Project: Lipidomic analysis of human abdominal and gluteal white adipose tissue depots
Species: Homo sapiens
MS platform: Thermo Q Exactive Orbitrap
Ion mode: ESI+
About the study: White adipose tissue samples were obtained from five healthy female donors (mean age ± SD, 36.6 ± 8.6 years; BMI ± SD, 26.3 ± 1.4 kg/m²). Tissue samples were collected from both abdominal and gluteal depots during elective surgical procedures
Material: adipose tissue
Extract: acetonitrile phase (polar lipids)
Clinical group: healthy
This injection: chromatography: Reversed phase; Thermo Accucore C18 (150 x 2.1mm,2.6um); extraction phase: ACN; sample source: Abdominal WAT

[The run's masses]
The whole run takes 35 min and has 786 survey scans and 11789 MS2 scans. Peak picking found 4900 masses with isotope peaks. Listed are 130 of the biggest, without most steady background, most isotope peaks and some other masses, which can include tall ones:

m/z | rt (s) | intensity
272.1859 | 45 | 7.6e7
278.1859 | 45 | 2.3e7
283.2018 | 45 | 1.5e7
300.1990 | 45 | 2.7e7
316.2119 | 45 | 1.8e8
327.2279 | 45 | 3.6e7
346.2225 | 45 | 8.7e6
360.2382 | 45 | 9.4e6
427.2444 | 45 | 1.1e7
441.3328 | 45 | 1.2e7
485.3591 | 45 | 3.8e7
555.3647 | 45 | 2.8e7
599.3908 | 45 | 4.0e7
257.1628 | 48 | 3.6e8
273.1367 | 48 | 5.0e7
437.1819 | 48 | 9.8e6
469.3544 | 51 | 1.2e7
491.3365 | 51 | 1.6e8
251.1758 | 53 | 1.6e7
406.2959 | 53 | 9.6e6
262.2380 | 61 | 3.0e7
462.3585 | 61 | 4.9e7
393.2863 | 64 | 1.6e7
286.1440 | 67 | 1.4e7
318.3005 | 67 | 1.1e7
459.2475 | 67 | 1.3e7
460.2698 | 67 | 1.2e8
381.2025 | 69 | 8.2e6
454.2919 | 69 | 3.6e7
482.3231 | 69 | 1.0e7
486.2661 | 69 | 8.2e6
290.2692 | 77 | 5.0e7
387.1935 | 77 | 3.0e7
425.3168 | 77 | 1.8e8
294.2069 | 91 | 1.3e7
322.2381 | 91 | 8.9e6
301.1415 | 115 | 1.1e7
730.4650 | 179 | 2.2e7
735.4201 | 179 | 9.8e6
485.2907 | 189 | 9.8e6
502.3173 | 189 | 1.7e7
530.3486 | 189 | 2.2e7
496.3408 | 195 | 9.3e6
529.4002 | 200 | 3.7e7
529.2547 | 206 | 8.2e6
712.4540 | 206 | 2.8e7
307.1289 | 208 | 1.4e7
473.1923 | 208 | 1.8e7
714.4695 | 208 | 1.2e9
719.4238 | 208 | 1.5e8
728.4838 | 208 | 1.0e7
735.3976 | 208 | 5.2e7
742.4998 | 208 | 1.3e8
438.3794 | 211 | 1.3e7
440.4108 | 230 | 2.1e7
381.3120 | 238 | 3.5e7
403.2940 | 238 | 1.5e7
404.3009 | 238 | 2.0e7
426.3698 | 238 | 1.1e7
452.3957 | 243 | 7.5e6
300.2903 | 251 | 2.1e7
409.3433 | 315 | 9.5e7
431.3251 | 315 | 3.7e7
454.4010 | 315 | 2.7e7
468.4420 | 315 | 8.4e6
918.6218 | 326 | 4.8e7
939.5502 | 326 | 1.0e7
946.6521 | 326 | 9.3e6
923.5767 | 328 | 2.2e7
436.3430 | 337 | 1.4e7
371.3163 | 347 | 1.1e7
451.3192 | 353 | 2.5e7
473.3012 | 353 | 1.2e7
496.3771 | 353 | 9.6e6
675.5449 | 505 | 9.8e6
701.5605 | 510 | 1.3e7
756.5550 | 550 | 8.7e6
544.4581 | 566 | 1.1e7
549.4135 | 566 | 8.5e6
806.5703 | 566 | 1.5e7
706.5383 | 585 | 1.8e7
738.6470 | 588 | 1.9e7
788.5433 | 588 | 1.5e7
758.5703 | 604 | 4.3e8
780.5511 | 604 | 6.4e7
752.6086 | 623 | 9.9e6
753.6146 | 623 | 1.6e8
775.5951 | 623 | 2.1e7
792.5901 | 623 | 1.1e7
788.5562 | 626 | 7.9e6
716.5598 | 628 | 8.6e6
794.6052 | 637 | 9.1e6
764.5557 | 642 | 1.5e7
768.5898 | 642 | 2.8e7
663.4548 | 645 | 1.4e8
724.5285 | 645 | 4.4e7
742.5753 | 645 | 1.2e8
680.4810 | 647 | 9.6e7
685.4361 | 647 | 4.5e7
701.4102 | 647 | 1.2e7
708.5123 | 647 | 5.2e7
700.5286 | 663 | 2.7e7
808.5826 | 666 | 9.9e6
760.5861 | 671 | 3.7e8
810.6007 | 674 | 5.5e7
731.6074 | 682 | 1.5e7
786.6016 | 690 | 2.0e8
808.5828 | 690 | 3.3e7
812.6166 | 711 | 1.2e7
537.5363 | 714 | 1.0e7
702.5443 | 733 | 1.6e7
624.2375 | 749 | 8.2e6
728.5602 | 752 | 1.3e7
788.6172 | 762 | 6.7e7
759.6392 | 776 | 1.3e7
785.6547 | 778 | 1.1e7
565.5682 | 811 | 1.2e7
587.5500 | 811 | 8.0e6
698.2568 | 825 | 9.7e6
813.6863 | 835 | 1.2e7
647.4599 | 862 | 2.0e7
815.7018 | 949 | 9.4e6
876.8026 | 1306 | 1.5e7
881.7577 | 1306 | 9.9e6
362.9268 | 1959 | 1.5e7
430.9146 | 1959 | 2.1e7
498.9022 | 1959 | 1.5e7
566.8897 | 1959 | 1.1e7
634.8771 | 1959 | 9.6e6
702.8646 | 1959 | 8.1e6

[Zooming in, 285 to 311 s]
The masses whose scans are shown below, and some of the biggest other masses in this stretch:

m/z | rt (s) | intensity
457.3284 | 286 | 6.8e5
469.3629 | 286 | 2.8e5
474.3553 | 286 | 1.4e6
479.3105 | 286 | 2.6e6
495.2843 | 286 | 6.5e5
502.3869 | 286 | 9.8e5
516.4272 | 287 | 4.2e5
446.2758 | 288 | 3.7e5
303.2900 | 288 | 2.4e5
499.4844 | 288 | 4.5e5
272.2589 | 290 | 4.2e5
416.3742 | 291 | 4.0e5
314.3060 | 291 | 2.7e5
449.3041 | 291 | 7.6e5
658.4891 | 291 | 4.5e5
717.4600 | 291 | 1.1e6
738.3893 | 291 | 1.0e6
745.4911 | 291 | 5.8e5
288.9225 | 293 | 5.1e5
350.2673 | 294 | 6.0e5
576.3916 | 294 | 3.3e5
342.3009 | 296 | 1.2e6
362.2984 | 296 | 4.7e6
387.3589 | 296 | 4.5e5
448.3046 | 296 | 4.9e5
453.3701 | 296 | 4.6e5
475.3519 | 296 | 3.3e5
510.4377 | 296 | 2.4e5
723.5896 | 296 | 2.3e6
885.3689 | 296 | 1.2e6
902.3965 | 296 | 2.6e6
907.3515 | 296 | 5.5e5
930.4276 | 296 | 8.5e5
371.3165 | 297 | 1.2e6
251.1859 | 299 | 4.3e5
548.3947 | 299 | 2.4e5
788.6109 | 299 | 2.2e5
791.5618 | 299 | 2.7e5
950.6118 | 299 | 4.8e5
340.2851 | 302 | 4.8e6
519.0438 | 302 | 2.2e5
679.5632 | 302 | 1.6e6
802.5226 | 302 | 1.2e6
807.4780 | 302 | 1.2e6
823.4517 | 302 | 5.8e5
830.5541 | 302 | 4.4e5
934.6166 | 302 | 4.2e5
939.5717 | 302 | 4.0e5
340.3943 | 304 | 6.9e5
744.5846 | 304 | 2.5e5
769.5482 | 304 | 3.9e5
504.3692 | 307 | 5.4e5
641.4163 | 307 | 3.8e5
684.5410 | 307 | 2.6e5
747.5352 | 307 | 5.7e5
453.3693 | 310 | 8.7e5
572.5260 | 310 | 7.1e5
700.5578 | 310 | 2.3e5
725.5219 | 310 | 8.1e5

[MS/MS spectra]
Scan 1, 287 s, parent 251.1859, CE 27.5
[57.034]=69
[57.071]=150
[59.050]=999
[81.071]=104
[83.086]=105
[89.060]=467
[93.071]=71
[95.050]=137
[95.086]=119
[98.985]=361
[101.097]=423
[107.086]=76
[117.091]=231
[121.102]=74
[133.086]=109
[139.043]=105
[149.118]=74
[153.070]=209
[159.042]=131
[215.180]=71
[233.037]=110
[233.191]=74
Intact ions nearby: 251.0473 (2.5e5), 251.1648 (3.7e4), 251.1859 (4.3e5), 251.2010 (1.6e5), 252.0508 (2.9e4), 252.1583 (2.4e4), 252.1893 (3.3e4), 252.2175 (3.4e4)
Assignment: Likely formula C12H26O5 ([M+H]+, ion C12H27O5+). (p = 0.97).
Peak assignments:
57.034 C3H5O+
57.071 C4H9+
59.050 C3H7O+
81.071 C6H9+
83.086 C6H11+
89.060 C4H9O2+
93.071 C7H9+
95.050 C6H7O+
95.086 C7H11+
101.097 C6H13O+
107.086 C8H11+
117.091 C6H13O2+
121.102 C9H13+
133.086 C6H13O3+
149.118 C7H17O3+

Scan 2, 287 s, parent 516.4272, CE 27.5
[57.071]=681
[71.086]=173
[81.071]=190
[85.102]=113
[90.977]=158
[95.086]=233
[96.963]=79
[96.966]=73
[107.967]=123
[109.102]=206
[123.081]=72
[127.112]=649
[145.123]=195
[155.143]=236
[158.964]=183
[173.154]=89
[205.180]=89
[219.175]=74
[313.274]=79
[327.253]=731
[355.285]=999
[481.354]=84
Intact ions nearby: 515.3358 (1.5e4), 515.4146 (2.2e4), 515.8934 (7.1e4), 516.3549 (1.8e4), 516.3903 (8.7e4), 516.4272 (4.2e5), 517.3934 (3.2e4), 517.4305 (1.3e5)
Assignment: Likely formula C29H54O6 ([M+NH4]+, ion C29H58NO6+). (p = 0.97). Class: Glycerolipids.
Peak assignments:
57.071 C4H9+
71.086 C5H11+
81.071 C6H9+
85.102 C6H13+
95.086 C7H11+
109.102 C8H13+
123.081 C8H11O+
127.112 C8H15O+
145.123 C8H17O2+
155.143 C10H19O+
173.154 C10H21O2+
205.180 C11H25O3+
219.175 C15H23O+
313.274 C19H37O3+
355.285 C21H39O4+

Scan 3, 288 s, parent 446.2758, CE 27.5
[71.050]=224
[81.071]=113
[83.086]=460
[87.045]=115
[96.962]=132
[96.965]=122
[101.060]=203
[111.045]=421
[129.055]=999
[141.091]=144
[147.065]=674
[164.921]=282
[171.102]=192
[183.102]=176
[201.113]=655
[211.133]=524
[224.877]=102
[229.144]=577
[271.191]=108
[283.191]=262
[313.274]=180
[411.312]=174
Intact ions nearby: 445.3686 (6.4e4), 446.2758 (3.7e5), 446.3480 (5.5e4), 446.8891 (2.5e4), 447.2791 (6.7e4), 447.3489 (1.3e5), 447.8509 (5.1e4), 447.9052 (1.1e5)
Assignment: Likely formula C22H36O8 ([M+NH4]+, ion C22H40NO8+). (p = 0.90).
Peak assignments:
71.050 C4H7O+
81.071 C6H9+
83.086 C6H11+
87.045 C4H7O2+
101.060 C5H9O2+
111.045 C6H7O2+
129.055 C6H9O3+
141.091 C8H13O2+
147.065 C6H11O4+
171.102 C9H15O3+
183.102 C10H15O3+
201.113 C10H17O4+
211.133 C12H19O3+
229.144 C12H21O4+
271.191 C15H27O4+
283.191 C16H27O4+
Possible structures for C22H36O8 [M+NH4]+ (probability):
O=C1CCCCC(=O)OCCCCOC(=O)CCCCC(=O)OCCCCCCO1 (in silico): 0.09
CC1(C)COC(=O)CCCCC(=O)OCC(C)(C)COC(=O)CCCCC(=O)OC1: 0.04
O=C1CCCCCCC(=O)OCCCCOC(=O)CCCCC(=O)OCCCCO1 (in silico): 0.03
other: 0.84

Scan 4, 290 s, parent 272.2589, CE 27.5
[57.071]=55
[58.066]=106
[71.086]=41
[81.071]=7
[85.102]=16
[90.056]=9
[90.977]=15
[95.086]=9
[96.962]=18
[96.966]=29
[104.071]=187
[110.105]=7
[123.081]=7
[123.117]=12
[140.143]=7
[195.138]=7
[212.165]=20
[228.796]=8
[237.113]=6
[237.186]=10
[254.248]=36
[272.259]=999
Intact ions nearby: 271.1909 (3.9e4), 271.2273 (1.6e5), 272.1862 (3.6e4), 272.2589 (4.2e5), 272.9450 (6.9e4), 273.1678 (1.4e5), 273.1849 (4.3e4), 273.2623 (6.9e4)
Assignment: Tentatively 2-(Dodecyldimethylammonio)acetate, CCCCCCCCCCCC[N+](C)(C)CC(=O)[O-] or a related isomer (C16H33NO2, [M+H]+). (p = 0.67). Class: Carboxylic acids and derivatives.
Peak assignments:
57.071 C4H9+
58.066 C3H8N+
71.086 C5H11+
85.102 C6H13+
90.056 C3H8NO2+
95.086 C7H11+
104.071 C4H10NO2+
123.117 C9H15+
254.248 C16H32NO+ (H2O lost)
272.259 precursor

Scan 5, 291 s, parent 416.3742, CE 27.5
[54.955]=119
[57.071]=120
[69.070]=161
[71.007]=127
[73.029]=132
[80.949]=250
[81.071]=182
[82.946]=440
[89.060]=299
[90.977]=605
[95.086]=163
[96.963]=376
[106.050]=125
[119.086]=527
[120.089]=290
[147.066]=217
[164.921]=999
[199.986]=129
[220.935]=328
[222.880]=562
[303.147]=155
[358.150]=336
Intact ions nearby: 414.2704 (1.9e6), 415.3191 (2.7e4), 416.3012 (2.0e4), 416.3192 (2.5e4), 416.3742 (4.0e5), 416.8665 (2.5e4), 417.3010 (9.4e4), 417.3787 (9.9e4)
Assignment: Best ion formula, uncertain: C24H50NO4+. Much of the strong signal is not assigned to this ion.

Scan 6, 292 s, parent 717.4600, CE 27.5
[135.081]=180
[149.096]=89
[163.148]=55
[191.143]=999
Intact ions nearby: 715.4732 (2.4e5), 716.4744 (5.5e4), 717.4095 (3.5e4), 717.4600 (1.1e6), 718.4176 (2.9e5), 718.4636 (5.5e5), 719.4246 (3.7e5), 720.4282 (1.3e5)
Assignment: [M+NH4]+ of C42H57N3O6, probably Antioxidant TH-1790, Cc1cc(C(C)(C)C)c(O)c(C)c1Cn1c(=O)n(Cc2c(C)cc(C(C)(C)C)c(O)c2C)c(=O)n(Cc2c(C)cc(C(C)(C)C)c(O)c2C)c1=O. (p = 0.82).
Peak assignments:
135.081 C9H11O+
149.096 C10H13O+
163.148 C12H19+
191.143 C13H19O+
Possible structures for C42H57N3O6 [M+NH4]+ (probability):
Antioxidant TH-1790, Cc1cc(C(C)(C)C)c(O)c(C)c1Cn1c(=O)n(Cc2c(C)cc(C(C)(C)C)c(O)c2C)c(=O)n(Cc2c(C)cc(C(C)(C)C)c(O)c2C)c1=O: 0.82
other: 0.18

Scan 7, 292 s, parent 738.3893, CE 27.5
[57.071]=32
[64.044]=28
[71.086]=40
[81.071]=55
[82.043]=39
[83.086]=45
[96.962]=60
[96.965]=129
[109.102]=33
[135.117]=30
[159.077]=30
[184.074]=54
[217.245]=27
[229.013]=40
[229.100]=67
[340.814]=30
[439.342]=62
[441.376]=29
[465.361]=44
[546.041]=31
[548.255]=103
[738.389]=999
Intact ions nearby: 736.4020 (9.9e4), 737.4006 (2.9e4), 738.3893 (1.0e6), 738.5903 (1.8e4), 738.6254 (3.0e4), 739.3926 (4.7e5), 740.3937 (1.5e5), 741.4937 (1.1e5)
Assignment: Comes out with scan 6, and together they fit one molecule, C42H57N3O6, as [M+NH4]+ there and [M+K]+ here. Without that clue: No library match. No formula scored well. Fragments with one fitting formula: 159.077 C6H11N2O3+, 135.117 C10H15+, 109.102 C8H13+, 83.086 C6H11+, 81.071 C6H9+, 71.086 C5H11+.

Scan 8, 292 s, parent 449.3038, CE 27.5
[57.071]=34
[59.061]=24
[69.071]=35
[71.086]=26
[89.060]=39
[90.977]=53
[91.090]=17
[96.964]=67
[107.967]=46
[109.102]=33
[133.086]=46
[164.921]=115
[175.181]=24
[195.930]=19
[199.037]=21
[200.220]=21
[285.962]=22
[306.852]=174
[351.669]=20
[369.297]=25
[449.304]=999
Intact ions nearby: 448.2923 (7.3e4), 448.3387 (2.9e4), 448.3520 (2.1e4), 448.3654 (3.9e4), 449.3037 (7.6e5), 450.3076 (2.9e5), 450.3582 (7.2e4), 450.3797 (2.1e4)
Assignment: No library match. No formula scored well. Fragments with one fitting formula: 133.086 C6H13O3+, 109.102 C8H13+, 89.060 C4H9O2+, 71.086 C5H11+, 69.071 C5H9+. Often a marker: 133.086 (polyethylene glycol unit), 89.060 (polyethylene glycol unit); isomers are possible.

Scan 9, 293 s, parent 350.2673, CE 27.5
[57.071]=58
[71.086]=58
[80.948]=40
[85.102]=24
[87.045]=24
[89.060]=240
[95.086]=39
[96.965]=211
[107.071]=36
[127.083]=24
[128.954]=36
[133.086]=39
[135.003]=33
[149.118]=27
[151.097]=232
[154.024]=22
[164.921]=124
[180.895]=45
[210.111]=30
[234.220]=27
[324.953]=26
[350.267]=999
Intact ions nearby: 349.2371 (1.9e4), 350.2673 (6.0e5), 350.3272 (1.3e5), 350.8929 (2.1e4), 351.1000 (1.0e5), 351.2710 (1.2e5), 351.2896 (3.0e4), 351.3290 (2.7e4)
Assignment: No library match. No formula scored well. Fragments with one fitting formula: 149.118 C7H17O3+, 133.086 C6H13O3+, 107.071 C4H11O3+, 95.086 C7H11+, 89.060 C4H9O2+, 87.045 C4H7O2+, 85.102 C6H13+, 71.086 C5H11+. Often a marker: 133.086 (polyethylene glycol unit), 89.060 (polyethylene glycol unit); isomers are possible.

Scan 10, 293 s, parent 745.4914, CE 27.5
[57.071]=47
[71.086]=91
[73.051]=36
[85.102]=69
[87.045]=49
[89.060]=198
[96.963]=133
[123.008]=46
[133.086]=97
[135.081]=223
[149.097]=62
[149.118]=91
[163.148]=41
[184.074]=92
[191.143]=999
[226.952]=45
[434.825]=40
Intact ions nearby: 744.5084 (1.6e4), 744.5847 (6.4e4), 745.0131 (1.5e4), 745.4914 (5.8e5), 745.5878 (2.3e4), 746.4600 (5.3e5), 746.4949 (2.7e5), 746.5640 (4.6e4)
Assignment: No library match. Formula candidates: C43H69O10+ 0.23; C35H75N2O10P2+ 0.18. Fragments with one fitting formula: 149.118 C7H17O3+, 149.097 C10H13O+, 135.081 C9H11O+, 133.086 C6H13O3+, 89.060 C4H9O2+, 85.102 C6H13+. Often a marker: 89.060 (polyethylene glycol unit); isomers are possible.

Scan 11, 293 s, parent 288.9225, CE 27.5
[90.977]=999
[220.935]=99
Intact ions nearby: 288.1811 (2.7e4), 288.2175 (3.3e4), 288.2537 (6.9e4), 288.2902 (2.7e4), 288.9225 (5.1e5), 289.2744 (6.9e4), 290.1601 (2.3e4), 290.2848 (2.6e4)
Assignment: Likely inorganic or metal-containing ion. (p = 0.80)

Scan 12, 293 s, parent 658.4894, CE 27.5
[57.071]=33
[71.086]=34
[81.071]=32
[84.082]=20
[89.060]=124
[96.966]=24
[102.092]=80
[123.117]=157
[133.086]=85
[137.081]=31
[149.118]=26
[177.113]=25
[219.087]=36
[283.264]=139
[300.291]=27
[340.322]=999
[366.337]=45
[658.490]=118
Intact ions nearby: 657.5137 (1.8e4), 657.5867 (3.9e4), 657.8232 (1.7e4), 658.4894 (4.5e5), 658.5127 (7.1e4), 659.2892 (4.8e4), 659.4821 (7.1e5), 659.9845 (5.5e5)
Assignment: Best ion formula, uncertain: C36H68NO9+. This spectrum alone may not be enough to confirm it. (p = 0.66).
Peak assignments:
123.117 C9H15+
283.264 C18H35O2+
340.322 C21H42NO2+
658.490 precursor

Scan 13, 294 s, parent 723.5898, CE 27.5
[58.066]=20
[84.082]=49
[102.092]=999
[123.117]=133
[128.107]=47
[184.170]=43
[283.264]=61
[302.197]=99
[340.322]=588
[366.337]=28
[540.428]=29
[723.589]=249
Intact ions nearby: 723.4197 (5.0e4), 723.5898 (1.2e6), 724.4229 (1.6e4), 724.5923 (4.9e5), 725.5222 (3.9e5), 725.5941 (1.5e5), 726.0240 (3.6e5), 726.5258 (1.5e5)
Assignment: Best ion formula, uncertain: C42H79N2O7+. (p = 0.76).
Peak assignments:
84.082 C5H10N+
102.092 C5H12NO+
123.117 C9H15+
128.107 C7H14NO+
184.170 C11H22NO+
283.264 C18H35O2+
302.197 C15H28NO5+
340.322 C21H42NO2+
723.589 precursor

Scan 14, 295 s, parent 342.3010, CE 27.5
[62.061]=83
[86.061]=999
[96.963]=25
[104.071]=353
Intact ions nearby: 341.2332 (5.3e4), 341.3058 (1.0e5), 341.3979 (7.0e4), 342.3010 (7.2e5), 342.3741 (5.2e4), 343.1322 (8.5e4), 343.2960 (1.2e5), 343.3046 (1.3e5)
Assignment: Ion formula C20H40NO3+; adduct and structure open. (p = 1.00).
Peak assignments:
62.061 C2H8NO+
86.061 C4H8NO+
104.071 C4H10NO2+

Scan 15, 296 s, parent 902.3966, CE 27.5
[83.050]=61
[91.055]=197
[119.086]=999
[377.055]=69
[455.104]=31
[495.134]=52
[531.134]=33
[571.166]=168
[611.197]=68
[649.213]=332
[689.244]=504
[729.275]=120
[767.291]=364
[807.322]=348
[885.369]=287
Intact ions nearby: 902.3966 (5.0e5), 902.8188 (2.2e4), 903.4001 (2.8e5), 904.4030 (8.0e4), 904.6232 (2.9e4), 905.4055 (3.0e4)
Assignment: Best ion formula, uncertain: C53H62NO8P2+. This ion alone may not settle the call. (p = 0.74).
Peak assignments:
83.050 C5H7O+
91.055 C7H7+
119.086 C9H11+
495.134 C23H29O8P2+
611.197 C32H37O8P2+
729.275 C41H47O8P2+
767.291 C44H49O8P2+
807.322 C47H53O8P2+ (C6H9N lost)
885.369 C53H59O8P2+ (NH3 lost)

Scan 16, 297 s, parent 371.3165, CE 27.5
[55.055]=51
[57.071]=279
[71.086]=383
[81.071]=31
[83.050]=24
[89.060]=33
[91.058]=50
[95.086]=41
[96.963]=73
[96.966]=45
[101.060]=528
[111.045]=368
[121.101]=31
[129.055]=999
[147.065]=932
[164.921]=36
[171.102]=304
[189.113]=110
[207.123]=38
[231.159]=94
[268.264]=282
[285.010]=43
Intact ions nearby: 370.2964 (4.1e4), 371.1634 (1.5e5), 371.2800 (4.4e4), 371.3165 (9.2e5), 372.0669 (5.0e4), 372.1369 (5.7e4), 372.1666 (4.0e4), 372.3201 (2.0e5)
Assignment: [M+H]+ of C22H42O4. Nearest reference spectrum Di(2-ethylhexyl) adipate, CCCCC(CC)COC(=O)CCCCC(=O)OCC(CC)CCCC; the fit is partial, so an isomer is as likely. Belongs to Fatty Acyls.
Peak assignments:
55.055 C4H7+
57.071 C4H9+
71.086 C5H11+
101.060 C5H9O2+
111.045 C6H7O2+
129.055 C6H9O3+
147.065 C6H11O4+

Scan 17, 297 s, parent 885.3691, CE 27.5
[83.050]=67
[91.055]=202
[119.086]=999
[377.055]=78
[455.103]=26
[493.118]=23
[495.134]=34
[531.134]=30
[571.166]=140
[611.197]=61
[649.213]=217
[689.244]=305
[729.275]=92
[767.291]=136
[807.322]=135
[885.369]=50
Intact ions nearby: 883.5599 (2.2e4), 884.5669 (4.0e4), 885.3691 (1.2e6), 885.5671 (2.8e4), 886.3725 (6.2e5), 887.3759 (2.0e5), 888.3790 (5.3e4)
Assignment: Elutes with scan 15, and the two masses fit one molecule, C53H58O8P2, as [M+NH4]+ there and [M+H]+ here. Tentatively CC(C)(c1ccccc1)c1ccc(OP2(=O)OCC3(CO2)COP(=O)(Oc2ccc(C(C)(C)c4ccccc4)cc2C(C)(C)c2ccccc2)OC3)c(C(C)(C)c2ccccc2)c1 (C53H58O8P2, [M+H]+). (p = 0.57).
Peak assignments:
83.050 C5H7O+
91.055 C7H7+
119.086 C9H11+
377.055 C14H19O8P2+
571.166 C29H33O8P2+
611.197 C32H37O8P2+
649.213 C35H39O8P2+
689.244 C38H43O8P2+
729.275 C41H47O8P2+
767.291 C44H49O8P2+
807.322 C47H53O8P2+ (C6H6 lost)
885.369 precursor
Possible structures for C53H58O8P2 [M+H]+ (probability):
CC(C)(c1ccccc1)c1ccc(OP2(=O)OCC3(CO2)COP(=O)(Oc2ccc(C(C)(C)c4ccccc4)cc2C(C)(C)c2ccccc2)OC3)c(C(C)(C)c2ccccc2)c1: 0.57
other: 0.43

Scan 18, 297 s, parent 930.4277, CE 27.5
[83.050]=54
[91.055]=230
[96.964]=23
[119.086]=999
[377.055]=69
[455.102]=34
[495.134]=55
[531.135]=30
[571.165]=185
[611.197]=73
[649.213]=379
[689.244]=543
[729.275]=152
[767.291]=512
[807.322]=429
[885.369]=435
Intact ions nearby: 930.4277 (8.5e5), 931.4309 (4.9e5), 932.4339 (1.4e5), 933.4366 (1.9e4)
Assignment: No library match. No formula scored well. Fragments with one fitting formula: 119.086 C9H11+, 91.055 C7H7+, 83.050 C5H7O+. Often a marker: 91.055 (benzyl or tropylium); isomers are possible.

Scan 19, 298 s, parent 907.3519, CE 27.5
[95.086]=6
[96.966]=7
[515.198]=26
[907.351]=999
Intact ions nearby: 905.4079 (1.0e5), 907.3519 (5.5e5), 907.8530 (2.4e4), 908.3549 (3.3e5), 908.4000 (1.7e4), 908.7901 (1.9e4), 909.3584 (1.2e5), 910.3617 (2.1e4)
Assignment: Appears at about the same time as scan 17, and the two masses fit one molecule, C53H58O8P2, as [M+H]+ there and [M+Na]+ here. Tentatively CC(C)(c1ccccc1)c1ccc(OP2(=O)OCC3(CO2)COP(=O)(Oc2ccc(C(C)(C)c4ccccc4)cc2C(C)(C)c2ccccc2)OC3)c(C(C)(C)c2ccccc2)c1 (C53H58O8P2, [M+Na]+). This ion alone may not settle the call. (p = 0.52).
Peak assignments:
95.086 C7H11+
907.351 precursor

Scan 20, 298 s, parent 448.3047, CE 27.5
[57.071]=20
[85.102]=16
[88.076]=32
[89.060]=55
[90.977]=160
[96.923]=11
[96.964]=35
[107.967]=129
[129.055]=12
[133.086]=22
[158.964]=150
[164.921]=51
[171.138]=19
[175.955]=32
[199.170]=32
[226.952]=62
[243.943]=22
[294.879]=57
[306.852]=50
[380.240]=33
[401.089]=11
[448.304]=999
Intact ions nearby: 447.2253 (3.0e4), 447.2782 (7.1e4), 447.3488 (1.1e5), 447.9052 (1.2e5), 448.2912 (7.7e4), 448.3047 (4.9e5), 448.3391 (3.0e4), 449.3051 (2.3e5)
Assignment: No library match. No formula scored well. Fragments with one fitting formula: 171.138 C10H19O2+, 133.086 C6H13O3+, 129.055 C6H9O3+, 89.060 C4H9O2+, 88.076 C4H10NO+, 85.102 C6H13+. Often a marker: 89.060 (polyethylene glycol unit); isomers are possible.

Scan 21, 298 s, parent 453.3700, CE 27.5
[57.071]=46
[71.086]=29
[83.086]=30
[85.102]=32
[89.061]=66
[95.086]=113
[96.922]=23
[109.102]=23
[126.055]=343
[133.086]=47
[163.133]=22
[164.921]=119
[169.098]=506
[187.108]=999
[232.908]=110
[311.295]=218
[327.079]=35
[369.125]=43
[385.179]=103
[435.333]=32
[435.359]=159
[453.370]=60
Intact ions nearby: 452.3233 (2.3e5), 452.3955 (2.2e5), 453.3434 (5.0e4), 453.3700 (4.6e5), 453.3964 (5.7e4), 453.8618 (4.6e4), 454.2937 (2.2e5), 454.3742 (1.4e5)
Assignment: Best ion formula, uncertain: C26H49N2O4+. (p = 0.53).
Peak assignments:
57.071 C4H9+
95.086 C7H11+
126.055 C6H8NO2+
169.098 C8H13N2O2+
187.108 C8H15N2O3+
311.295 C20H39O2+
435.359 C26H47N2O3+ (H2O lost)
453.370 precursor

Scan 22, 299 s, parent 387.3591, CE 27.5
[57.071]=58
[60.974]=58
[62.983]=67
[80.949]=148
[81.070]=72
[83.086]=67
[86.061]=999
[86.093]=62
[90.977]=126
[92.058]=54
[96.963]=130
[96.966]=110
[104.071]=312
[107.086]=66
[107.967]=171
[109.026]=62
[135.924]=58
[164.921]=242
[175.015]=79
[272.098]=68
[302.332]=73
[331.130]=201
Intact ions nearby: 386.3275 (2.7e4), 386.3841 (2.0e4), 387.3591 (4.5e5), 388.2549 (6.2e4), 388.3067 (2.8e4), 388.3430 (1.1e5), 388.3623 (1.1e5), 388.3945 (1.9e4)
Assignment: Tentatively N-Stearoyl GABA, CCCCCCCCCCCCCCCCCC(=O)NCCCC(=O)O or a related isomer (C22H43NO3, [M+NH4]+). (p = 0.63).
Peak assignments:
57.071 C4H9+
81.070 C6H9+
83.086 C6H11+
86.061 C4H8NO+
104.071 C4H10NO2+
107.086 C8H11+

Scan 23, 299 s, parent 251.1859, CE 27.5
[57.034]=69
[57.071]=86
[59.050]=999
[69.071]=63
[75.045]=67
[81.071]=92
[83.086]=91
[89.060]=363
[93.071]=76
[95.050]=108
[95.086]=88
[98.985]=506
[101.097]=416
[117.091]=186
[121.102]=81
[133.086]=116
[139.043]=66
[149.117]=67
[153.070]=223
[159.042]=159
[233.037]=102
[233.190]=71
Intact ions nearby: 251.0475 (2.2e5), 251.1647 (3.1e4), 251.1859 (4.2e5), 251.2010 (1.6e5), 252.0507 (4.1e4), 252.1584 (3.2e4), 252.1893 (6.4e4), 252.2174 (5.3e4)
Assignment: Likely formula C12H26O5 ([M+H]+, ion C12H27O5+). (p = 0.97).
Peak assignments:
57.034 C3H5O+
57.071 C4H9+
59.050 C3H7O+
69.071 C5H9+
75.045 C3H7O2+
81.071 C6H9+
83.086 C6H11+
89.060 C4H9O2+
93.071 C7H9+
95.050 C6H7O+
95.086 C7H11+
101.097 C6H13O+
117.091 C6H13O2+
121.102 C9H13+
133.086 C6H13O3+
149.117 C7H17O3+

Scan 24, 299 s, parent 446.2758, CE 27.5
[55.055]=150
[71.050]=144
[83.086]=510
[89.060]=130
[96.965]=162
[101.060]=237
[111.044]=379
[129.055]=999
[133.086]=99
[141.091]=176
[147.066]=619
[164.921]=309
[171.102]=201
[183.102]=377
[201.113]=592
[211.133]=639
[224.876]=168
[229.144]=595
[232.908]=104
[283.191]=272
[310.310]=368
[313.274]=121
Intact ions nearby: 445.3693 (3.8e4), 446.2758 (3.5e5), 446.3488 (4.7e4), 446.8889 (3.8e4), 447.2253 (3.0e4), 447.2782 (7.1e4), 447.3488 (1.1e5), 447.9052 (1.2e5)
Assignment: Likely formula C22H36O8 ([M+NH4]+, ion C22H40NO8+). (p = 0.89).
Peak assignments:
55.055 C4H7+
71.050 C4H7O+
83.086 C6H11+
89.060 C4H9O2+
101.060 C5H9O2+
111.044 C6H7O2+
129.055 C6H9O3+
133.086 C6H13O3+
141.091 C8H13O2+
147.066 C6H11O4+
171.102 C9H15O3+
183.102 C10H15O3+
201.113 C10H17O4+
211.133 C12H19O3+
229.144 C12H21O4+
283.191 C16H27O4+
313.274 C19H37O3+
Possible structures for C22H36O8 [M+NH4]+ (probability):
O=C1CCCCC(=O)OCCCCOC(=O)CCCCC(=O)OCCCCCCO1 (in silico): 0.09
CC1(C)COC(=O)CCCCC(=O)OCC(C)(C)COC(=O)CCCCC(=O)OC1: 0.04
O=C1CCCCCCC(=O)OCCCCOC(=O)CCCCC(=O)OCCCCO1 (in silico): 0.03
other: 0.84

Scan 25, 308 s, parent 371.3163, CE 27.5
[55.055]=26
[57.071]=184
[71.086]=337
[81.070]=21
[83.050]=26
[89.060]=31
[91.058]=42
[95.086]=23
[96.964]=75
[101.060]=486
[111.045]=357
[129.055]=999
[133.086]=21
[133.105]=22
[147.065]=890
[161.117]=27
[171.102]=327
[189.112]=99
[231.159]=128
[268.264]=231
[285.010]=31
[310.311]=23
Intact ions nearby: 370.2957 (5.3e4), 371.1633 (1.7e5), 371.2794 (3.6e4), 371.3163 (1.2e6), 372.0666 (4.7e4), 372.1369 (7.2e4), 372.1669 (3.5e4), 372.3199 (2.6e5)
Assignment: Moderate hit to Di(2-ethylhexyl) adipate, CCCCC(CC)COC(=O)CCCCC(=O)OCC(CC)CCCC; C22H42O4 as [M+H]+. The formula is firmer than the structure. Belongs to Lipids and lipid-like molecules > Fatty Acyls.
Peak assignments:
55.055 C4H7+
57.071 C4H9+
71.086 C5H11+
101.060 C5H9O2+
111.045 C6H7O2+
129.055 C6H9O3+
147.065 C6H11O4+

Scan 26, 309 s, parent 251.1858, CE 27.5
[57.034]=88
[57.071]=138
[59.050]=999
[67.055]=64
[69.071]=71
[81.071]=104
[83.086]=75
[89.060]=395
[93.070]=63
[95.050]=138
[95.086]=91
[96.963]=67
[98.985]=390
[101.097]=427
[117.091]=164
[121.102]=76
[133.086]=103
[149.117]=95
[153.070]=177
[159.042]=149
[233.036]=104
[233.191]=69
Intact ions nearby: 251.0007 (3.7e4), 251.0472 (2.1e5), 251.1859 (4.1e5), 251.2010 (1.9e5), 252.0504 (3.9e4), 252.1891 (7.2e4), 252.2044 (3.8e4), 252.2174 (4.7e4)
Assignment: Likely formula C12H26O5 ([M+H]+, ion C12H27O5+). (p = 0.97).
Peak assignments:
57.034 C3H5O+
57.071 C4H9+
59.050 C3H7O+
67.055 C5H7+
69.071 C5H9+
81.071 C6H9+
83.086 C6H11+
89.060 C4H9O2+
93.070 C7H9+
95.050 C6H7O+
95.086 C7H11+
101.097 C6H13O+
117.091 C6H13O2+
121.102 C9H13+
133.086 C6H13O3+
149.117 C7H17O3+

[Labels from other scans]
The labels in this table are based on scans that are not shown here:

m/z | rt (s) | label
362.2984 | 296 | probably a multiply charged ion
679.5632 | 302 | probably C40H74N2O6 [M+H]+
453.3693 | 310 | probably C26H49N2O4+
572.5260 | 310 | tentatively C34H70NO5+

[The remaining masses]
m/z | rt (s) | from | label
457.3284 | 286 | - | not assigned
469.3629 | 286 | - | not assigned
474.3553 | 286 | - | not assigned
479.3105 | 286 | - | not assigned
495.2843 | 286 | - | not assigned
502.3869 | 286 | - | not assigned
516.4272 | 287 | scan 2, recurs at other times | probably C29H54O6 [M+NH4]+ (perhaps background, or a peak's tail)
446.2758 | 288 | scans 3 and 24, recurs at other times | probably C22H36O8 [M+NH4]+ (perhaps background, or a peak's tail)
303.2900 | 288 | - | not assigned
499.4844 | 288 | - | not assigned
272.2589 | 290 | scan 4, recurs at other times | tentatively 2-(Dodecyldimethylammonio)acetate or an isomer, C16H33NO2 [M+H]+, usually a lab contaminant (perhaps background, or a peak's tail)
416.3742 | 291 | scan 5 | tentatively C24H50NO4+ (the spectrum may be mixed)
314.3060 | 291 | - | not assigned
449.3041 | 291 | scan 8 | not assigned
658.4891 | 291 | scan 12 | tentatively C36H68NO9+
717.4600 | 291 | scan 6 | likely Antioxidant TH-1790, C42H57N3O6 [M+NH4]+, usually a lab contaminant
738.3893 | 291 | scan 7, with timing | probably [M+K]+ of the molecule that gives 717.4600 (likely Antioxidant TH-1790), usually a lab contaminant
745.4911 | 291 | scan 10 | not assigned
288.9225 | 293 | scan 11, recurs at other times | probably an inorganic or metal-containing ion (perhaps background, or a peak's tail)
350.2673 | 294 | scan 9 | not assigned
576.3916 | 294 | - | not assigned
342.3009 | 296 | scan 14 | C20H40NO3+
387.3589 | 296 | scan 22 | tentatively N-Stearoyl GABA or an isomer, C22H43NO3 [M+NH4]+
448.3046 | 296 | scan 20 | not assigned
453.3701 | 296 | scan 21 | tentatively C26H49N2O4+
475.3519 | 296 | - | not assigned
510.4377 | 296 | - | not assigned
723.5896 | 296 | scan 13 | tentatively C42H79N2O7+
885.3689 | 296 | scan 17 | tentatively CC(C)(c1ccccc1)c1ccc(OP2(=O)OCC3(CO2)COP(=O)(Oc2ccc(C(C)(C)c4ccccc4)cc2C(C)(C)c2ccccc2)OC3)c(C(C)(C)c2ccccc2)c1, C53H58O8P2 [M+H]+, usually a lab contaminant
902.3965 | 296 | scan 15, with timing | probably [M+NH4]+ of the molecule that gives 885.3689 (C53H58O8P2), usually a lab contaminant
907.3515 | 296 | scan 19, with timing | probably [M+Na]+ of the molecule that gives 885.3689 (C53H58O8P2), usually a lab contaminant
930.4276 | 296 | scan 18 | not assigned
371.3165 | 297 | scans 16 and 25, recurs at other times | tentatively Di(2-ethylhexyl) adipate or an isomer, C22H42O4 [M+H]+, usually a lab contaminant (perhaps background, or a peak's tail)
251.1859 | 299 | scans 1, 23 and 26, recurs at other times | probably C12H26O5 [M+H]+ (perhaps background, or a peak's tail)
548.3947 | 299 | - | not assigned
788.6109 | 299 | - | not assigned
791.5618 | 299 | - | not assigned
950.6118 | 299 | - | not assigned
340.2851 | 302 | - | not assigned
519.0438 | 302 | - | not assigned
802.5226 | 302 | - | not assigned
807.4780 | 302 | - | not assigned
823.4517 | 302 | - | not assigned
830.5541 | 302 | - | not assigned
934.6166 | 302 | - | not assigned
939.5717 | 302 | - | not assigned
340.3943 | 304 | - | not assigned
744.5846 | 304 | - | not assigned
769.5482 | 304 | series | likely an ethoxylated polymer, one of a series 44.026 Da apart in neutral mass
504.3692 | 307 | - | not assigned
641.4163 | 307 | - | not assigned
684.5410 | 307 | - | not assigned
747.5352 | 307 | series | likely an ethoxylated polymer, one of a series 44.026 Da apart in neutral mass
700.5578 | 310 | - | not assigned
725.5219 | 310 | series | likely an ethoxylated polymer, one of a series 44.026 Da apart in neutral mass

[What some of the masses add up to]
- At 291 s, 2 masses probably come from one molecule, likely Antioxidant TH-1790 (C42H57N3O6), usually a lab contaminant: 717.4600 [M+NH4]+ and 738.3893 [M+K]+.
- At 296 s, 3 masses probably come from one molecule, tentatively CC(C)(c1ccccc1)c1ccc(OP2(=O)OCC3(CO2)COP(=O)(Oc2ccc(C(C)(C)c4ccccc4)cc2C(C)(C)c2ccccc2)OC3)c(C(C)(C)c2ccccc2)c1 (C53H58O8P2), usually a lab contaminant: 885.3689 [M+H]+, 907.3515 [M+Na]+ and 902.3965 [M+NH4]+.